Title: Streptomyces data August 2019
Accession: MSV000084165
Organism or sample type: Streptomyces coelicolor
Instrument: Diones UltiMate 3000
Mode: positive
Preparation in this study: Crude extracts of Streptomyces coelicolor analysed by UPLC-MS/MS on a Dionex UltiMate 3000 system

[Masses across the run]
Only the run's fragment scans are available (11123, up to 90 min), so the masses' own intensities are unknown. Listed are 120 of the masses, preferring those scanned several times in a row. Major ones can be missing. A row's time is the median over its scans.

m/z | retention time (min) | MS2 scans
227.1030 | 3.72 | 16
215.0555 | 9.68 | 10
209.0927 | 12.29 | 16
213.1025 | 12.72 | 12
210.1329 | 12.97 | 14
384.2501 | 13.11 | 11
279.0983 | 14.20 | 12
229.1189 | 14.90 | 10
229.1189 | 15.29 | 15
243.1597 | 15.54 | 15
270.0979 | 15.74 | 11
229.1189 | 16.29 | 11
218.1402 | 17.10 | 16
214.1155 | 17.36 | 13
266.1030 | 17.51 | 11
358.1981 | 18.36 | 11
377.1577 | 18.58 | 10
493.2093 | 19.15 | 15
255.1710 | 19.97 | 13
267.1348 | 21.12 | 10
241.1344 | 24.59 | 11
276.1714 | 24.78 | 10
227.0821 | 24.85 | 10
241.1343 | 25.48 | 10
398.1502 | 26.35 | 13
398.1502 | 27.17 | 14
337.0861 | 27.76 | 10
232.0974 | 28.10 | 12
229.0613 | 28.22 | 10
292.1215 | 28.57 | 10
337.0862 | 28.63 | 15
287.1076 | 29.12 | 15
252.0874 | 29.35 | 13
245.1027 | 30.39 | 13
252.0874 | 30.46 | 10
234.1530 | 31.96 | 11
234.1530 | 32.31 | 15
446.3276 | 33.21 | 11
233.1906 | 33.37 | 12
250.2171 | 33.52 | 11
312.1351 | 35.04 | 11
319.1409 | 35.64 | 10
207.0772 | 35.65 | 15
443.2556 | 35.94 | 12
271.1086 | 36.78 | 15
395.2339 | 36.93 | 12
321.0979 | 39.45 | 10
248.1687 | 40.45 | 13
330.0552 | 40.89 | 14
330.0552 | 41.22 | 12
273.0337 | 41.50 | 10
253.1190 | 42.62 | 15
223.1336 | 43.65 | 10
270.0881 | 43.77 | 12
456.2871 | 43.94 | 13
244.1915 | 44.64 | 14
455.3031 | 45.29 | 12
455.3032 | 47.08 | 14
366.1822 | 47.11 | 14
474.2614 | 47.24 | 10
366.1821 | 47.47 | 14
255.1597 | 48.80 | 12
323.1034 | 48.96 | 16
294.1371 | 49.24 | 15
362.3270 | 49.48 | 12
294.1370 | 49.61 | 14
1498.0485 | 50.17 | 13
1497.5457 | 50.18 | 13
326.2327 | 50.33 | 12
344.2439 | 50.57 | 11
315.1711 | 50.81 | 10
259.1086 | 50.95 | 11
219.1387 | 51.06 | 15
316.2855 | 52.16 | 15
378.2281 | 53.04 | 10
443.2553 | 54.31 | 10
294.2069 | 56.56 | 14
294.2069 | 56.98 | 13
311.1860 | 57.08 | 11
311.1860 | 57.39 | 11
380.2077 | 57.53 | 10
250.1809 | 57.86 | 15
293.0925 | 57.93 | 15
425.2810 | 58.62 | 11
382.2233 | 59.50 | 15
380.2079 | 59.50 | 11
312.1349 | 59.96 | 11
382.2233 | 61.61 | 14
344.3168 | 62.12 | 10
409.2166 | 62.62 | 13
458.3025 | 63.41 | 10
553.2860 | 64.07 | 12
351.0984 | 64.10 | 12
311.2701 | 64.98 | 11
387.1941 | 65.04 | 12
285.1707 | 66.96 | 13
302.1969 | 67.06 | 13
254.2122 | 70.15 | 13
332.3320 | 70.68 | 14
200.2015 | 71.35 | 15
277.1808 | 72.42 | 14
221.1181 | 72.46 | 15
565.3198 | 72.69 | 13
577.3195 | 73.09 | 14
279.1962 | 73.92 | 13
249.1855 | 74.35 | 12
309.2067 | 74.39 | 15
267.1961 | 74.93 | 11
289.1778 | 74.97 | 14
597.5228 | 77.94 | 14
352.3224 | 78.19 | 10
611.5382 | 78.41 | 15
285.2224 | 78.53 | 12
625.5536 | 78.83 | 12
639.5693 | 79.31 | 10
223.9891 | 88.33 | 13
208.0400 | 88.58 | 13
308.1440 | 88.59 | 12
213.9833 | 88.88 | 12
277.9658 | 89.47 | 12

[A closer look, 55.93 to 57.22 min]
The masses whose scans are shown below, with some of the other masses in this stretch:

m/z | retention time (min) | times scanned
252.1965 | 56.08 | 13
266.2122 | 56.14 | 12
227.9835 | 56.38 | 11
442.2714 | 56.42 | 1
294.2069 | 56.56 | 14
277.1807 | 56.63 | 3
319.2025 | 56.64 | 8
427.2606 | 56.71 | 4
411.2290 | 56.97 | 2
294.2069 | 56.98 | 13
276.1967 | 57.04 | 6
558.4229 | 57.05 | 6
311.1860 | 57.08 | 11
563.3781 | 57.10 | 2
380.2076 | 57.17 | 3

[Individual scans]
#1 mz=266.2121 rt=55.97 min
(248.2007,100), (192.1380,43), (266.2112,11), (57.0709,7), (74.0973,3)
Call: Likely formula C16H27NO2 ([M+H]+, ion C16H28NO2+).
Peak formulas, by exact mass:
- 266.2112: C16H28NO2+ precursor
- 248.2007: C16H26NO+
- 192.1380: C12H18NO+
- 57.0709: C4H9+

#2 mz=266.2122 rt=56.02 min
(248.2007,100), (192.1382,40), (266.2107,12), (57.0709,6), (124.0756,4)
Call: Likely formula C16H27NO2 ([M+H]+, ion C16H28NO2+).
Peak formulas, by exact mass:
- 266.2107: C16H28NO2+ precursor
- 248.2007: C16H26NO+
- 192.1382: C12H18NO+
- 124.0756: C7H10NO+
- 57.0709: C4H9+

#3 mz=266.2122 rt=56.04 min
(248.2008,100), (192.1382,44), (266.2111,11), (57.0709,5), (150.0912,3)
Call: Likely formula C16H27NO2 ([M+H]+, ion C16H28NO2+).
Peak formulas, by exact mass:
- 266.2111: C16H28NO2+ precursor
- 248.2008: C16H26NO+
- 192.1382: C12H18NO+
- 57.0709: C4H9+

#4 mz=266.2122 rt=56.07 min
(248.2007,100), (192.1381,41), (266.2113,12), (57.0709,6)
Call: Likely formula C16H27NO2 ([M+H]+, ion C16H28NO2+).
Peak formulas, by exact mass:
- 266.2113: C16H28NO2+ precursor
- 248.2007: C16H26NO+
- 192.1381: C12H18NO+
- 57.0709: C4H9+

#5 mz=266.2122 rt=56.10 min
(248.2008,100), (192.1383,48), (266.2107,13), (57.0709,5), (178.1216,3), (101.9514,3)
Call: Likely formula C16H27NO2 ([M+H]+, ion C16H28NO2+).
Peak formulas, by exact mass:
- 266.2107: C16H28NO2+ precursor
- 248.2008: C16H26NO+
- 192.1383: C12H18NO+
- 57.0709: C4H9+

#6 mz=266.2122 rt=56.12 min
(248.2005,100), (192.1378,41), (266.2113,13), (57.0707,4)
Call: Likely formula C16H27NO2 ([M+H]+, ion C16H28NO2+).
Peak formulas, by exact mass:
- 266.2113: C16H28NO2+ precursor
- 248.2005: C16H26NO+
- 192.1378: C12H18NO+
- 57.0707: C4H9+

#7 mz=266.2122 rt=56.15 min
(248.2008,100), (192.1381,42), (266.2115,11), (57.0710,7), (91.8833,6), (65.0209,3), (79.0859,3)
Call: Likely formula C16H27NO2 ([M+H]+, ion C16H28NO2+).
Peak formulas, by exact mass:
- 266.2115: C16H28NO2+ precursor
- 248.2008: C16H26NO+
- 192.1381: C12H18NO+

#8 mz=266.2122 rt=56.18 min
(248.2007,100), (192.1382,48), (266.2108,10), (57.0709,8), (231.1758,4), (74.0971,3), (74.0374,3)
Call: Likely formula C16H27NO2 ([M+H]+, ion C16H28NO2+).
Peak formulas, by exact mass:
- 266.2108: C16H28NO2+ precursor
- 248.2007: C16H26NO+
- 192.1382: C12H18NO+
- 57.0709: C4H9+

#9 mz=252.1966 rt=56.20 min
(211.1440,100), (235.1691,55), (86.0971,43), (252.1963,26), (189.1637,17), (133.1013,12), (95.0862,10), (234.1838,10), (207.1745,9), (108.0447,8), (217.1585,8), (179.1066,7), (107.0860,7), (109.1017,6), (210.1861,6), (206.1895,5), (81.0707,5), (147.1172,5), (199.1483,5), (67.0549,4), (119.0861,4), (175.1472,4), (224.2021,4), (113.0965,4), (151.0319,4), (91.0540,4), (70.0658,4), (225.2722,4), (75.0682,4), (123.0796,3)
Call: The ion is C15H26NO2+.
Peak formulas, by exact mass:
- 252.1963: C15H26NO2+ precursor
- 235.1691: C15H23O2+
- 224.2021: C14H26NO+
- 217.1585: C15H21O+
- 210.1861: C13H24NO+
- 207.1745: C14H23O+
- 199.1483: C15H19+
- 189.1637: C14H21+
- 179.1066: C11H15O2+
- 147.1172: C11H15+
- 133.1013: C10H13+
- 119.0861: C9H11+
- 113.0965: C7H13O+
- 109.1017: C8H13+
- 108.0447: C6H6NO+
- 107.0860: C8H11+
- 95.0862: C7H11+
- 86.0971: C5H12N+
- 81.0707: C6H9+
- 67.0549: C5H7+

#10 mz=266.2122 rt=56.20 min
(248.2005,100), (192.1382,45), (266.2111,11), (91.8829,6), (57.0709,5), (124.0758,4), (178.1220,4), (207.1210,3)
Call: Likely formula C16H27NO2 ([M+H]+, ion C16H28NO2+).
Peak formulas, by exact mass:
- 266.2111: C16H28NO2+ precursor
- 248.2005: C16H26NO+
- 192.1382: C12H18NO+
- 124.0758: C7H10NO+
- 57.0709: C4H9+

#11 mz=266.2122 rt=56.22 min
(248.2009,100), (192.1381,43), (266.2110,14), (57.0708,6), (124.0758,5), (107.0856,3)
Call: Likely formula C16H27NO2 ([M+H]+, ion C16H28NO2+).
Peak formulas, by exact mass:
- 266.2110: C16H28NO2+ precursor
- 248.2009: C16H26NO+
- 192.1381: C12H18NO+
- 124.0758: C7H10NO+
- 57.0708: C4H9+

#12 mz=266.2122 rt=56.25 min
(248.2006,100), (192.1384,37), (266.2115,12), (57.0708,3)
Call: Likely formula C16H27NO2 ([M+H]+, ion C16H28NO2+).
Peak formulas, by exact mass:
- 266.2115: C16H28NO2+ precursor
- 248.2006: C16H26NO+
- 192.1384: C12H18NO+

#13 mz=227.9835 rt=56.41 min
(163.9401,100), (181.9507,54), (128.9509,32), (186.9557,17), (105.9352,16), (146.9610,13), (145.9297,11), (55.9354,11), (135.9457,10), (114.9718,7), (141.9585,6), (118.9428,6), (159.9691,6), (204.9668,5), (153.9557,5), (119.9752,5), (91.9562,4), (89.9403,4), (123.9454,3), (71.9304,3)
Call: Likely inorganic or metal-containing ion.

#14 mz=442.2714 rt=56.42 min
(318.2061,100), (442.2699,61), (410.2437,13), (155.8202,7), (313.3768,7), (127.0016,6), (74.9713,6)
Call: Ion formula probably C25H36N3O4+.
Peak formulas, by exact mass:
- 442.2699: C25H36N3O4+ precursor
- 410.2437: C24H32N3O3+
- 318.2061: C19H28NO3+

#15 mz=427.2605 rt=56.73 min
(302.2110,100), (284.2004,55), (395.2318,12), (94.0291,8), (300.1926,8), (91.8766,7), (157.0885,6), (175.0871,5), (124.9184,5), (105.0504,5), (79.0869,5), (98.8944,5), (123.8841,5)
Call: Likely formula C25H34N2O4 ([M+H]+, ion C25H35N2O4+).
Peak formulas, by exact mass:
- 302.2110: C19H28NO2+
- 284.2004: C19H26NO+
- 175.0871: C10H11N2O+
- 94.0291: C5H4NO+

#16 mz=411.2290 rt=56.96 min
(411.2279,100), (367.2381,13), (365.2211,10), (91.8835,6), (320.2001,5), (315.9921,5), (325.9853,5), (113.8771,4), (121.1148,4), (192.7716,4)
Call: Ion formula probably C24H31N2O4+.

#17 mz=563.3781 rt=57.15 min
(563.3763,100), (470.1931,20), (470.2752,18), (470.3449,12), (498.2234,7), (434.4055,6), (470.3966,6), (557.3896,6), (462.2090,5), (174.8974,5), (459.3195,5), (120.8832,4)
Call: Ion formula probably C27H56NaO10+. This ion alone may not settle the call.

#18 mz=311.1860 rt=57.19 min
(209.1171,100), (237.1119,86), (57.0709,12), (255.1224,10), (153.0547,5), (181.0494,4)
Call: Likely formula C17H26O5 ([M+H]+, ion C17H27O5+).
Peak formulas, by exact mass:
- 255.1224: C13H19O5+
- 237.1119: C13H17O4+
- 209.1171: C12H17O3+
- 181.0494: C9H9O4+
- 153.0547: C8H9O3+
- 57.0709: C4H9+

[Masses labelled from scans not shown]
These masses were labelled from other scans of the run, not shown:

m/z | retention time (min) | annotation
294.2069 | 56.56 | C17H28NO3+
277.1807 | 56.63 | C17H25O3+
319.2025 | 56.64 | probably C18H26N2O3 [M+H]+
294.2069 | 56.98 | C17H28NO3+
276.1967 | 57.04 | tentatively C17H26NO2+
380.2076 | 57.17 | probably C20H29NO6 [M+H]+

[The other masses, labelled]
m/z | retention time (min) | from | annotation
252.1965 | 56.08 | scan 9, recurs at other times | C15H26NO2+ (perhaps background, or a peak's tail)
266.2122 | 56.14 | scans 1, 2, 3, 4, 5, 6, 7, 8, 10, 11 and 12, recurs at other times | probably C16H27NO2 [M+H]+ (perhaps background, or a peak's tail)
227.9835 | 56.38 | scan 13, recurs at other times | probably an inorganic or metal-containing ion (perhaps background, or a peak's tail)
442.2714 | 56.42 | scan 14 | tentatively C25H36N3O4+
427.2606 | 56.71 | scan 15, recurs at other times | probably C25H34N2O4 [M+H]+ (perhaps background, or a peak's tail)
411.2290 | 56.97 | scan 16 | tentatively C24H31N2O4+
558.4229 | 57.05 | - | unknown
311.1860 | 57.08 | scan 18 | probably C17H26O5 [M+H]+
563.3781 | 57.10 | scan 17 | tentatively C27H56NaO10+